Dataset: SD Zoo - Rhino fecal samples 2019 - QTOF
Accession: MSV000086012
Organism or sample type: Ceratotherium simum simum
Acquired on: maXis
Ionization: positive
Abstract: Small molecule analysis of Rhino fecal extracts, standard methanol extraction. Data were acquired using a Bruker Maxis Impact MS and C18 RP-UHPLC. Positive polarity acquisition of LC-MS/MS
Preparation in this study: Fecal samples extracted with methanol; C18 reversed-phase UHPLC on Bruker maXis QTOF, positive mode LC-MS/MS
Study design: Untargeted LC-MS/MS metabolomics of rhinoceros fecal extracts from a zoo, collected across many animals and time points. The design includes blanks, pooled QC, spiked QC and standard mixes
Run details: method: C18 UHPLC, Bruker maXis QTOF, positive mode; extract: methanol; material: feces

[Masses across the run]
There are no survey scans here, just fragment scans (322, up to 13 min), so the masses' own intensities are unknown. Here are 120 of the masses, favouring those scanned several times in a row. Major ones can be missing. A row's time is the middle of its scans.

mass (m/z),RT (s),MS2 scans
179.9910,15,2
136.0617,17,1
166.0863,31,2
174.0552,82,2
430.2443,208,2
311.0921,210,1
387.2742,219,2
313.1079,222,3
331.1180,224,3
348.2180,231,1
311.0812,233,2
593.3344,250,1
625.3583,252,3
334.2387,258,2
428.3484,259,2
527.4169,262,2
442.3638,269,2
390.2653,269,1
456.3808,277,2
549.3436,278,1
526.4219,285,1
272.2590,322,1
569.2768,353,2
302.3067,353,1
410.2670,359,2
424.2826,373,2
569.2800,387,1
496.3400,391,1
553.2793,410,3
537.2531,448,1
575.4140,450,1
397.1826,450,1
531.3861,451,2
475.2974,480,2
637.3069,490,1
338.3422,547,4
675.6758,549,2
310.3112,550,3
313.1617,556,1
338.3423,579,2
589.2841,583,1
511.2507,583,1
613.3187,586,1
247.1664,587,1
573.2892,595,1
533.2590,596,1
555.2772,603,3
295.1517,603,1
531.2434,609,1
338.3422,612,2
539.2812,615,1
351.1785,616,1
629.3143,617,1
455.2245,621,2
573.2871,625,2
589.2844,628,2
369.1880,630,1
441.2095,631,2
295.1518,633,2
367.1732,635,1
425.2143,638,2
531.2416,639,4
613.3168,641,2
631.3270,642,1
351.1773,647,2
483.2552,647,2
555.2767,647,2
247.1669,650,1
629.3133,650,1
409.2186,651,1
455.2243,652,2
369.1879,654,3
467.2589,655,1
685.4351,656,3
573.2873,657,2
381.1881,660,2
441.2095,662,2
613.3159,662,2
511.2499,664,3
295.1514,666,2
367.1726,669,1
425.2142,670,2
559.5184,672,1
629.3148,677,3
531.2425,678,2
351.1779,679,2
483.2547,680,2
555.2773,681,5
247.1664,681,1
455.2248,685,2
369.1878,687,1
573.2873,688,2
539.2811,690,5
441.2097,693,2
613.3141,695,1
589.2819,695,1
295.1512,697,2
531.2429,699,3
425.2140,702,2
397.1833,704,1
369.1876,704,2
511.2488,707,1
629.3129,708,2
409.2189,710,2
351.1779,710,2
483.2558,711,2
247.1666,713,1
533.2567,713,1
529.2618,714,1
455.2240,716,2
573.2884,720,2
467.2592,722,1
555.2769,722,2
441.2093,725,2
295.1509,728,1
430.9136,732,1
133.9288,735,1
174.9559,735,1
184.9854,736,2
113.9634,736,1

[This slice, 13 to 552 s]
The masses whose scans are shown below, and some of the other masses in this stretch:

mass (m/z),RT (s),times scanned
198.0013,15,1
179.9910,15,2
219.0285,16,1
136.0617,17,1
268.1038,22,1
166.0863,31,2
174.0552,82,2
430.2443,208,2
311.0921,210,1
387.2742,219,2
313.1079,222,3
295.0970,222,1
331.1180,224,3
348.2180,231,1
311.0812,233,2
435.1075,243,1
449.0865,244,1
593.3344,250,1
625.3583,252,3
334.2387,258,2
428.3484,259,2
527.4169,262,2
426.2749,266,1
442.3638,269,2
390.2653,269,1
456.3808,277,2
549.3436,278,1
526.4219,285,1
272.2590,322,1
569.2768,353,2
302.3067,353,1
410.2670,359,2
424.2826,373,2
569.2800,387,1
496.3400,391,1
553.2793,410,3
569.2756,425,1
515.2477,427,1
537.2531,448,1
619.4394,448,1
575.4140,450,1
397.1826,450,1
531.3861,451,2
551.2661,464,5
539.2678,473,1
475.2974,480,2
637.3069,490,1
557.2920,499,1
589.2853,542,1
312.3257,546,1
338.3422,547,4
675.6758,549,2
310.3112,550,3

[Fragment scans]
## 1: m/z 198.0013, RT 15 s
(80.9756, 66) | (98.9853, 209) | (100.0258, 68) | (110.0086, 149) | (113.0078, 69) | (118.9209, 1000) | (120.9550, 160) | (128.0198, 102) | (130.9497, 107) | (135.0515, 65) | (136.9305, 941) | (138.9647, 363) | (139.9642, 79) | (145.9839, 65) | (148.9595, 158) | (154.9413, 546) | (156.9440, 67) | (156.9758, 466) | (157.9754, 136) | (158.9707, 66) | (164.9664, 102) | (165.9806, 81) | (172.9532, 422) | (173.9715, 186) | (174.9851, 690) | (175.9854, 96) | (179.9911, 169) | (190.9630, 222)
Likely inorganic or metal-containing ion.

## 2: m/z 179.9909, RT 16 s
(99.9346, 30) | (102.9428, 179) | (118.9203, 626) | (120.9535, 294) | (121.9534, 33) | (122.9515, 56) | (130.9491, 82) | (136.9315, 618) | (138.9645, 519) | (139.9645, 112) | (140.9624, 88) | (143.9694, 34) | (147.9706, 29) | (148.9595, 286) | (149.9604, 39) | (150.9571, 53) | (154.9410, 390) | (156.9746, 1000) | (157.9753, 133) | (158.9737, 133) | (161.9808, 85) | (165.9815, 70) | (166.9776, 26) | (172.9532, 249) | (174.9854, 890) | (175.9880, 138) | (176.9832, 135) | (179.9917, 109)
Likely inorganic or metal-containing ion.

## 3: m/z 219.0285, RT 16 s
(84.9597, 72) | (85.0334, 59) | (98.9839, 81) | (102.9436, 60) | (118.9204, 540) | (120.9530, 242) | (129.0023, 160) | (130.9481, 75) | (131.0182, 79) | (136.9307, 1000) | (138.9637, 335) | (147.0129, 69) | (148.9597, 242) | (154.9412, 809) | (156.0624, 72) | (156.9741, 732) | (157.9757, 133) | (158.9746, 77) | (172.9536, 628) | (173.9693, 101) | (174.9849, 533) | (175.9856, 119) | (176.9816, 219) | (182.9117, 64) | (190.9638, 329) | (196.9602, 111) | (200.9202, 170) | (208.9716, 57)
Likely inorganic or metal-containing ion.

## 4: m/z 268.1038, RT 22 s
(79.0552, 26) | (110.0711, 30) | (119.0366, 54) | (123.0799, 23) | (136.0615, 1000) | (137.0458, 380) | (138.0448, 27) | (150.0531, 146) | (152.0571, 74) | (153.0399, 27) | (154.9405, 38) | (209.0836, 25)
Tentatively Adenosine, Nc1ncnc2c1ncn2C1OC(CO)C(O)C1O (C10H13N5O4, [M+H]+). Likely class: Purine nucleosides.
Possible structures for C10H13N5O4 [M+H]+ (probability):
  Adenosine, Nc1ncnc2c1ncn2C1OC(CO)C(O)C1O, p=0.65
  2'-Deoxyguanosine, N=c1nc(O)c2ncn(C3CC(O)C(CO)O3)c2[nH]1, p=0.03
  none of these, p=0.32
Peaks:
  136.0615 C5H6N5+
  152.0571 C5H6N5O+

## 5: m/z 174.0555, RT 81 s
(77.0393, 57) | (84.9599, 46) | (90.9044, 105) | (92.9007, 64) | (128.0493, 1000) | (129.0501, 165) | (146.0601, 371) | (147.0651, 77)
Tentatively 2-quinolinecarboxylic acid, O=C(O)c1ccc2ccccc2n1 (C10H7NO2, [M+H]+).
Possible structures for C10H7NO2 [M+H]+ (probability):
  2-quinolinecarboxylic acid, O=C(O)c1ccc2ccccc2n1, p=0.64
  none of these, p=0.36
Peaks:
  77.0393 C6H5+
  128.0493 C9H6N+
  146.0601 C9H8NO+

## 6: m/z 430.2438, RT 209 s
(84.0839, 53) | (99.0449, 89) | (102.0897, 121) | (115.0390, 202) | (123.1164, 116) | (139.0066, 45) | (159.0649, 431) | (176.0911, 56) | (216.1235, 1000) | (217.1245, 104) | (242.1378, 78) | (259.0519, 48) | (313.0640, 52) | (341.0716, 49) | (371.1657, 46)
Likely COC(=O)CCC(=O)OCCN1C(C)(C)CC(OC(=O)CCC(=O)OC)CC1(C)C (C21H35NO8, [M+H]+). Likely class: Carboxylic acids and derivatives.
Possible structures for C21H35NO8 [M+H]+ (probability):
  COC(=O)CCC(=O)OCCN1C(C)(C)CC(OC(=O)CCC(=O)OC)CC1(C)C, p=0.77
  none of these, p=0.23
Peaks:
  99.0449 C5H7O2+
  115.0390 C5H7O3+ from *C(=O)CCC(=O)OC
  123.1164 C9H15+
  159.0649 C7H11O4+ from *CCOC(=O)CCC(=O)OC
  176.0911 C7H14NO4+
  216.1235 C10H18NO4+
  242.1378 C12H20NO4+

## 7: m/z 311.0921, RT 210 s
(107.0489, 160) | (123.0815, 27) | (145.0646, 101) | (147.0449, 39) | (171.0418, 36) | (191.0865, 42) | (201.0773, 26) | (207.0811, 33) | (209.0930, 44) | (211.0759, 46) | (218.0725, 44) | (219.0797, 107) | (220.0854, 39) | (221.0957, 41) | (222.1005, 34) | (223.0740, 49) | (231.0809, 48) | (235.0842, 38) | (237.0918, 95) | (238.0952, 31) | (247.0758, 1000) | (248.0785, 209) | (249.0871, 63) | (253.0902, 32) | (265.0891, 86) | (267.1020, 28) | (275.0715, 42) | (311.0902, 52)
Ion C18H15O5+, likely [M+H]+ of C18H14O5; structure open.
Peaks:
  107.0489 C7H7O+
  145.0646 C10H9O+
  191.0865 C15H11+
  211.0759 C14H11O2+
  219.0797 C16H11O+
  221.0957 C16H13O+
  223.0740 C15H11O2+
  231.0809 C17H11O+
  237.0918 C16H13O2+
  247.0758 C17H11O2+
  275.0715 C18H11O3+
  311.0902 C18H15O5+ precursor

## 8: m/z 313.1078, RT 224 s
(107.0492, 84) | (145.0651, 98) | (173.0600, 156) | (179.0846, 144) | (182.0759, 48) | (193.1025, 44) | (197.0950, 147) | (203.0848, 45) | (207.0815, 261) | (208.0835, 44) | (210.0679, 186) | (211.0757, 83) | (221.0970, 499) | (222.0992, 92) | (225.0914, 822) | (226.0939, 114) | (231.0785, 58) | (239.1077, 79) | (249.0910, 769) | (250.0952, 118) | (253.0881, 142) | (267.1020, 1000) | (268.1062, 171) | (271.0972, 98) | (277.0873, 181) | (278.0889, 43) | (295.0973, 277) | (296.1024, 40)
Ion C18H17O5+, likely [M+H]+ of C18H16O5; structure open.
Peaks:
  107.0492 C7H7O+
  145.0651 C10H9O+
  173.0600 C11H9O2+
  193.1025 C15H13+
  203.0848 C16H11+
  207.0815 C15H11O+
  211.0757 C14H11O2+
  221.0970 C16H13O+
  225.0914 C15H13O2+
  231.0785 C17H11O+
  239.1077 C16H15O2+
  249.0910 C17H13O2+
  267.1020 C17H15O3+
  271.0972 C16H15O4+
  277.0873 C18H13O3+
  295.0973 C18H15O4+

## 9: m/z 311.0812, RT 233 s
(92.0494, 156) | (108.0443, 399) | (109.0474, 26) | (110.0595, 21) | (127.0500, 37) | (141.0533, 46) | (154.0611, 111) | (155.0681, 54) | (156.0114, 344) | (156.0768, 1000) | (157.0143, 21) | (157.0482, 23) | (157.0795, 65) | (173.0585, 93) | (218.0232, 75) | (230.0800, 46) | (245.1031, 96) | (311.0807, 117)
Likely Sulfadimethoxine, COc1cc(NS(=O)(=O)c2ccc(N)cc2)nc(OC)n1 (C12H14N4O4S, [M+H]+). Likely class: Benzene and substituted derivatives.
Possible structures for C12H14N4O4S [M+H]+ (probability):
  Sulfadimethoxine, COc1cc(NS(=O)(=O)c2ccc(N)cc2)nc(OC)n1, p=0.79
  sulphamoprine, COc1cc(OC)nc(NS(=O)(=O)c2ccc(N)cc2)n1, p=0.09
  Sulfadoxine, COc1ncnc(NS(=O)(=O)c2ccc(N)cc2)c1OC, p=0.05
  none of these, p=0.07
Peaks:
  92.0494 C6H6N+ from *c1ccc(N)cc1
  108.0443 C6H6NO+
  154.0611 C6H8N3O2+ from *Nc1cc(OC)nc(OC)n1
  156.0114 C6H6NO2S+ from *S(=O)(=O)c1ccc(N)cc1
  156.0768 C6H10N3O2+ from *Nc1cc(OC)nc(OC)n1
  218.0232 C6H8N3O4S+ from *S(=O)(=O)Nc1cc(OC)nc(OC)n1
  245.1031 C12H13N4O2+
  311.0807 C12H15N4O4S+ precursor

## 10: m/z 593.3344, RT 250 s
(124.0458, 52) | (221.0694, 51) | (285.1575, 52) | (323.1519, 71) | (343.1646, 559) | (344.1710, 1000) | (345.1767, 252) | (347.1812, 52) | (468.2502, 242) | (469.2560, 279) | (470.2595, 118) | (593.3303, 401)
Ion C33H45N4O6+, likely [M+H]+ of C33H44N4O6; structure open. Likely class: Tetrapyrroles and derivatives.
Possible structures for C33H44N4O6 [M+H]+ (probability):
  CCC1=C(C)C(Cc2[nH]c(C=C3N=C(CC4NC(=O)C(C)C4CC)C(C)=C3CCC(=O)O)c(CCC(=O)O)c2C)NC1=O (in silico), p=0.16
  none of these, p=0.84
Peaks:
  221.0694 C14H9N2O+
  343.1646 C19H23N2O4+
  469.2560 C28H37O6+
  593.3303 C33H45N4O6+ precursor

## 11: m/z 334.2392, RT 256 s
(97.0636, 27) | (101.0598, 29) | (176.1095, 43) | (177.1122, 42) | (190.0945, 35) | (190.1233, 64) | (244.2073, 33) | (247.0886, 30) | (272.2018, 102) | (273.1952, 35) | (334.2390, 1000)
Ion formula C20H32NO3+; adduct and structure open. A better scan would help confirm this.
Peaks:
  97.0636 C6H9O+
  101.0598 C5H9O2+
  190.1233 C12H16NO+
  244.2073 C17H26N+
  272.2018 C18H26NO+
  334.2390 C20H32NO3+ precursor

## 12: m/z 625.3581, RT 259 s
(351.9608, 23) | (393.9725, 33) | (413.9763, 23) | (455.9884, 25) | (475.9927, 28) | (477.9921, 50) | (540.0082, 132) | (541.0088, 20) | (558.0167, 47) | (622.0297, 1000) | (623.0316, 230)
Tentative composition C34H49N4O7+. A better scan would help confirm this. Much of the strong signal is not assigned to this ion.

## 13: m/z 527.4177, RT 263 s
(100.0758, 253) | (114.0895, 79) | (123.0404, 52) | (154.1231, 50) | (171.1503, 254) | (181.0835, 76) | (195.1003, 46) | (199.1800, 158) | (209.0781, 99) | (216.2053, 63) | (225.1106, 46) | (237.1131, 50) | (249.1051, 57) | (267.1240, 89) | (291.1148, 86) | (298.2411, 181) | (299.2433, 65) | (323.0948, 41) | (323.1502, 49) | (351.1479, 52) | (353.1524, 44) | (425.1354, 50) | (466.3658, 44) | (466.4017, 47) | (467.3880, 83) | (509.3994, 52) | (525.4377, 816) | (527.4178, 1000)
Ion formula C28H55N4O5+; adduct and structure open. A better scan would help confirm this.

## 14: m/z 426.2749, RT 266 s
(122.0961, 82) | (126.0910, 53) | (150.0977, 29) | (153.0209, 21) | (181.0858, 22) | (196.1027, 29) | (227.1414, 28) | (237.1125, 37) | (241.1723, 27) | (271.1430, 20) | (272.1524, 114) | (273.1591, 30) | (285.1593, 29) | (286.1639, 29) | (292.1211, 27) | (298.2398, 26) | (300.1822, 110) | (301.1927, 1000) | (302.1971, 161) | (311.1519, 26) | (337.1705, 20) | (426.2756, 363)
Tentative composition C25H36N3O3+.
Peaks:
  122.0961 C8H12N+
  126.0910 C7H12NO+
  426.2756 C25H36N3O3+ precursor

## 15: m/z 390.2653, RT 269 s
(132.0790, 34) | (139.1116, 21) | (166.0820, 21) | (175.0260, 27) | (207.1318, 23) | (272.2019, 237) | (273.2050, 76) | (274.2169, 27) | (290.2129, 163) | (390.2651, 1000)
Ion formula C23H36NO4+; adduct and structure open. A better scan would help confirm this.
Peaks:
  139.1116 C9H15O+
  272.2019 C18H26NO+
  274.2169 C18H28NO+
  290.2129 C18H28NO2+
  390.2651 C23H36NO4+ precursor

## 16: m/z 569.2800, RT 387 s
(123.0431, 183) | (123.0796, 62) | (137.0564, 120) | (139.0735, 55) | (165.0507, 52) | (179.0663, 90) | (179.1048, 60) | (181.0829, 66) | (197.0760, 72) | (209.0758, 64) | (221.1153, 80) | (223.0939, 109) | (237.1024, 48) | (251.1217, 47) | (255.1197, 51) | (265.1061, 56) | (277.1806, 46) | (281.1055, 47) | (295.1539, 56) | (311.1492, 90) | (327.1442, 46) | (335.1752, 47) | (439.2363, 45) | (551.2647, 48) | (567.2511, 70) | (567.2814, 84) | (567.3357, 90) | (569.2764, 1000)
Tentatively C=CC1C2=Cc3[nH]c(c(CCC(=O)O)c3C)C=c3[nH]c(c(C)c3CCC(=O)O)=Cc3[nH]c(c(=CO)c3C)=CC(=C1C)N2 (C33H36N4O5, [M+H]+). A better scan would help confirm this.
Possible structures for C33H36N4O5 [M+H]+ (probability):
  C=CC1C2=Cc3[nH]c(c(CCC(=O)O)c3C)C=c3[nH]c(c(C)c3CCC(=O)O)=Cc3[nH]c(c(=CO)c3C)=CC(=C1C)N2, p=0.53
  none of these, p=0.47
Peaks:
  123.0796 C8H11O+
  277.1806 C17H25O3+
  281.1055 C20H13N2+
  311.1492 C17H19N4O2+
  327.1442 C17H19N4O3+
  335.1752 C21H23N2O2+
  551.2647 C33H35N4O4+
  569.2764 C33H37N4O5+ precursor

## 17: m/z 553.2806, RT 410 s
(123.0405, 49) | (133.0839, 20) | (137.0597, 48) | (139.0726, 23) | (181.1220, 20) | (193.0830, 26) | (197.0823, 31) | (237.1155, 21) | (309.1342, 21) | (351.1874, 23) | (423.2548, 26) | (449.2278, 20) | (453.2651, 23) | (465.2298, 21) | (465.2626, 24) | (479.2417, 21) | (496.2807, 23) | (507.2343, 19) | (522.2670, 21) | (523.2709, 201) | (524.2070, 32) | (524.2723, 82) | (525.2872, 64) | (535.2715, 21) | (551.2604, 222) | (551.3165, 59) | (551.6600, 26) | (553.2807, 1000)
Tentative composition C30H42NaO8+. A better scan would help confirm this.

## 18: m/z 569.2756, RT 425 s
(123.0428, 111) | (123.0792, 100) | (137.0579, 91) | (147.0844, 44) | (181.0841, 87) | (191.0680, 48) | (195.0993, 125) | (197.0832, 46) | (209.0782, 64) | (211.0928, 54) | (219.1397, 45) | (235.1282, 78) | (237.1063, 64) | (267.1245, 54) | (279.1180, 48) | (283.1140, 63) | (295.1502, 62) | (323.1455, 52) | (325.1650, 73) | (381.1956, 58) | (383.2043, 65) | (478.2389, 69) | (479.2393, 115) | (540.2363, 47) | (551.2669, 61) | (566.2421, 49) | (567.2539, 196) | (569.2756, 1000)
Tentative composition C33H37N4O5+. A better scan would help confirm this.
Peaks:
  279.1180 C22H15+
  325.1650 C18H21N4O2+
  381.1956 C26H25N2O+
  383.2043 C21H27N4O3+
  478.2389 C32H32NO3+
  551.2669 C33H35N4O4+
  569.2756 C33H37N4O5+ precursor

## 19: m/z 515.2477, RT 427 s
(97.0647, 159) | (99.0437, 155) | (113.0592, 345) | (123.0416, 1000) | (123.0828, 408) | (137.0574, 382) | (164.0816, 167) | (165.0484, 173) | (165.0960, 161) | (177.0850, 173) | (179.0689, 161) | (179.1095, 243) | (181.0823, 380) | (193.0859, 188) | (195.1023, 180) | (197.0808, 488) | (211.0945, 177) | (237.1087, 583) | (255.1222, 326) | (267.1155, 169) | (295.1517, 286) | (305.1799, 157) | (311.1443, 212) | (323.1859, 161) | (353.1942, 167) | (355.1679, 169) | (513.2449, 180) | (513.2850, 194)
Ion C23H40NaO11+, likely [M+Na]+ of C23H40O11; structure open. A better scan would help confirm this.
Peaks:
  97.0647 C6H9O+
  99.0437 C5H7O2+
  113.0592 C6H9O2+
  211.0945 C9H16NaO4+
  311.1443 C14H24NaO6+
  323.1859 C18H27O5+
  353.1942 C17H30NaO6+

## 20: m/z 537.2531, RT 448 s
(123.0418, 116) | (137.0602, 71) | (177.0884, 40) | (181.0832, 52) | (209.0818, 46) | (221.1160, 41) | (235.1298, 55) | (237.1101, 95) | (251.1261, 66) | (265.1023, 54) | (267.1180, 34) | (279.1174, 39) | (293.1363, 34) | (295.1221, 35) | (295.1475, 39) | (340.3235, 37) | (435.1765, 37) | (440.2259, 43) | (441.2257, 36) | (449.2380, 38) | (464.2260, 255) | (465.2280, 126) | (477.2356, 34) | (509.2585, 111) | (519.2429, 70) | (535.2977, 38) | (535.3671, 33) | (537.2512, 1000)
Tentative composition C32H33N4O4+. A better scan would help confirm this.
Possible structures for C32H32N4O4 [M+H]+ (probability):
  C=Cc1c(C)c2cc3nc(cc4[nH]c(cc5nc(cc1[nH]2)C(C)=C5CC)c(C)c4C(=O)O)C(CCC(=O)O)=C3C, p=0.07
  CCC1=C(C)C2=CC3=NC(=CC4=NC(=CC5=NC(=CC1=N2)C(C)=C5)C(C)=C4CCC(=O)O)C(CCC(=O)O)=C3C, p=0.04
  none of these, p=0.89
Peaks:
  221.1160 C13H17O3+
  265.1023 C21H13+
  279.1174 C22H15+
  295.1221 C21H15N2+
  441.2257 C27H29N4O2+
  537.2512 C32H33N4O4+ precursor

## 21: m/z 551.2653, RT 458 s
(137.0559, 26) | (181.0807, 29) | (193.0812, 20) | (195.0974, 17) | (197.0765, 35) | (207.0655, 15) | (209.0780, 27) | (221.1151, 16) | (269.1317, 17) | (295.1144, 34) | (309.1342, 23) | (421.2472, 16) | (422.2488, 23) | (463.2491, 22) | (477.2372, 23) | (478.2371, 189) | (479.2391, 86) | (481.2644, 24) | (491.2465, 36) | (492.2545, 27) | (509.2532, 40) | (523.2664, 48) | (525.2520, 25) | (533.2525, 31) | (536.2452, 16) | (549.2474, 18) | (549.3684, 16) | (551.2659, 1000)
Tentative composition C33H35N4O4+. Likely class: Tetrapyrroles and derivatives.
Peaks:
  269.1317 C21H17+
  309.1342 C17H17N4O2+
  422.2488 C30H32NO+
  463.2491 C30H31N4O+
  478.2371 C32H32NO3+
  491.2465 C31H31N4O2+
  509.2532 C31H33N4O3+
  523.2664 C32H35N4O3+
  525.2520 C31H33N4O4+
  533.2525 C33H33N4O3+
  551.2659 C33H35N4O4+ precursor

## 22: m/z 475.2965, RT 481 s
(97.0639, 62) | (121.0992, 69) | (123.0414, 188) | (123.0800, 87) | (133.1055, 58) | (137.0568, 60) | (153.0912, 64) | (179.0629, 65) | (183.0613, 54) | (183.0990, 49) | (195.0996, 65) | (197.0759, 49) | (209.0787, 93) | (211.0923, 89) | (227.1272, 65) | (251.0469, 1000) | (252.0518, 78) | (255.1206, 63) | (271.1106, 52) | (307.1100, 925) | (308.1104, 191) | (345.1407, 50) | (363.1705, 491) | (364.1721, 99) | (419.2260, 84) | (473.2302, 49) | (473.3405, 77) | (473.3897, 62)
Tentatively bis(2,4-ditert-butylphenyl) hydrogen phosphate, CC(C)(C)c1ccc(OP(=O)(O)Oc2ccc(C(C)(C)C)cc2C(C)(C)C)c(C(C)(C)C)c1 (C28H43O4P, [M+H]+). Likely class: Organic phosphoric acids and derivatives.
Possible structures for C28H43O4P [M+H]+ (probability):
  bis(2,4-ditert-butylphenyl) hydrogen phosphate, CC(C)(C)c1ccc(OP(=O)(O)Oc2ccc(C(C)(C)C)cc2C(C)(C)C)c(C(C)(C)C)c1, p=0.67
  none of these, p=0.33
Peaks:
  97.0639 C6H9O+
  123.0800 C8H11O+
  271.1106 C13H20O4P+
  307.1100 C16H20O4P+
  363.1705 C20H28O4P+

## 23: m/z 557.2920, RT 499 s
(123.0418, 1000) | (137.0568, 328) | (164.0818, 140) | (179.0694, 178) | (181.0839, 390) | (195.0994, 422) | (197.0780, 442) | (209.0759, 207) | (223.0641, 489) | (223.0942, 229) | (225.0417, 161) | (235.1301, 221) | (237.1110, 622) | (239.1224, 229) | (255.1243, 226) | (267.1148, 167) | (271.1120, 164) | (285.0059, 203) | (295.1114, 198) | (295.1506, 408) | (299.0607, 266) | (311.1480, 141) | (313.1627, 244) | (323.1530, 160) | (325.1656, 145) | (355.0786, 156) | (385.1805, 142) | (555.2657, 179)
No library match. Formula: undetermined.

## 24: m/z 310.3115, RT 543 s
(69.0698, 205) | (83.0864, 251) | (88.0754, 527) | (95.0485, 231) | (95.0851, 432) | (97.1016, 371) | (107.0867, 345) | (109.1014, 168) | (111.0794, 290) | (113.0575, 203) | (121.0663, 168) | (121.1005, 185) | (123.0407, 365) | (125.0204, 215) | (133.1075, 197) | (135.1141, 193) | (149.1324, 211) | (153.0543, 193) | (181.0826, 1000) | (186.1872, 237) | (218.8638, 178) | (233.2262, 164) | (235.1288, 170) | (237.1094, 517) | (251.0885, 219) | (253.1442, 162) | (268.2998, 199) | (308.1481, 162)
Ion formula C20H40NO+; adduct and structure open. A better scan would help confirm this.

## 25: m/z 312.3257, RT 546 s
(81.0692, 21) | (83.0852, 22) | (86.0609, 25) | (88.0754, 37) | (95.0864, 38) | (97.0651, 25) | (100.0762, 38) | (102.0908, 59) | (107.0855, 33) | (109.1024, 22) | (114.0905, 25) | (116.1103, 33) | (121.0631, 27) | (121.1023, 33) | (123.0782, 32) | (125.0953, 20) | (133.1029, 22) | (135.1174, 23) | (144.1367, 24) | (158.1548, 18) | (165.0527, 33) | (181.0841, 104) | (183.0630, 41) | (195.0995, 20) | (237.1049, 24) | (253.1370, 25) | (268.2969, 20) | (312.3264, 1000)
Ion formula C20H42NO+; adduct and structure open. A better scan would help confirm this.

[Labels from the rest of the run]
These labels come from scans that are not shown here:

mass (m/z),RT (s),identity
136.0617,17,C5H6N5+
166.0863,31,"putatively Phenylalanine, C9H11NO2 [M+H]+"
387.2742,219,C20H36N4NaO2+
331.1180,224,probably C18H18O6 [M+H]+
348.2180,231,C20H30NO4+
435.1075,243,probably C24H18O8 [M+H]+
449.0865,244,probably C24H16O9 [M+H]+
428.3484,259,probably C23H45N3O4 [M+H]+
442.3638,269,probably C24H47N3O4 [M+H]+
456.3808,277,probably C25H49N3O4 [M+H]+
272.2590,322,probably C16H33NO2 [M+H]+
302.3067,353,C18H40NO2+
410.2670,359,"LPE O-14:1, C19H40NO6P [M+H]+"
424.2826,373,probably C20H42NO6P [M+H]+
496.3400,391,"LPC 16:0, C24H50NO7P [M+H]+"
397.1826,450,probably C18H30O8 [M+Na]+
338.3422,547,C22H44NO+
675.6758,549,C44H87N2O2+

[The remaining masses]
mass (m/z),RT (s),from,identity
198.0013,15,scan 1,probably an inorganic or metal-containing ion
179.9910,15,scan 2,probably an inorganic or metal-containing ion
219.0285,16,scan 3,probably an inorganic or metal-containing ion
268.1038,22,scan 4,"tentatively Adenosine, C10H13N5O4 [M+H]+"
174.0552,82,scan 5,"tentatively 2-quinolinecarboxylic acid, C10H7NO2 [M+H]+"
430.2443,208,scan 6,"likely COC(=O)CCC(=O)OCCN1C(C)(C)CC(OC(=O)CCC(=O)OC)CC1(C)C, C21H35NO8 [M+H]+, usually a lab contaminant"
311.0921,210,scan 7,probably C18H14O5 [M+H]+
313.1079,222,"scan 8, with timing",probably [M+H-H2O]+ of the molecule that gives 331.1180 (C18H18O6)
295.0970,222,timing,probably [M+H-2H2O]+ of the molecule that gives 331.1180 (C18H18O6)
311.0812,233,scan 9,"likely Sulfadimethoxine, C12H14N4O4S [M+H]+, often an added standard"
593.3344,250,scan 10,probably C33H44N4O6 [M+H]+
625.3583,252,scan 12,tentatively C34H49N4O7+ (the spectrum may be mixed)
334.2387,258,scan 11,probably C20H32NO3+
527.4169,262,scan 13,probably C28H55N4O5+
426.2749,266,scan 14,tentatively C25H36N3O3+
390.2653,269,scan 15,probably C23H36NO4+
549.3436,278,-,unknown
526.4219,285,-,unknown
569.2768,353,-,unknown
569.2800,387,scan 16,"tentatively C=CC1C2=Cc3[nH]c(c(CCC(=O)O)c3C)C=c3[nH]c(c(C)c3CCC(=O)O)=Cc3[nH]c(c(=CO)c3C)=CC(=C1C)N2, C33H36N4O5 [M+H]+"
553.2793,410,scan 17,tentatively C30H42NaO8+
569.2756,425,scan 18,tentatively C33H37N4O5+
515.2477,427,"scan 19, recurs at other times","probably C23H40O11 [M+Na]+ (perhaps background, or a peak's tail)"
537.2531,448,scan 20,tentatively C32H33N4O4+
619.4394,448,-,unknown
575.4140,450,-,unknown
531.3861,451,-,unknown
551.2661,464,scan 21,tentatively C33H35N4O4+
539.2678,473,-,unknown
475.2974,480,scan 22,"tentatively bis(2,4-ditert-butylphenyl) hydrogen phosphate, C28H43O4P [M+H]+, usually a lab contaminant"
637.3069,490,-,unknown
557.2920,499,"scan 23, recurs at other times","unknown (perhaps background, or a peak's tail)"
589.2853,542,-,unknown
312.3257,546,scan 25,probably C20H42NO+
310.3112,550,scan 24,probably C20H40NO+

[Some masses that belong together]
- At 224 s, 3 masses probably come from one molecule, C18H18O6: 331.1180 [M+H]+, 313.1079 [M+H-H2O]+ and 295.0970 [M+H-2H2O]+.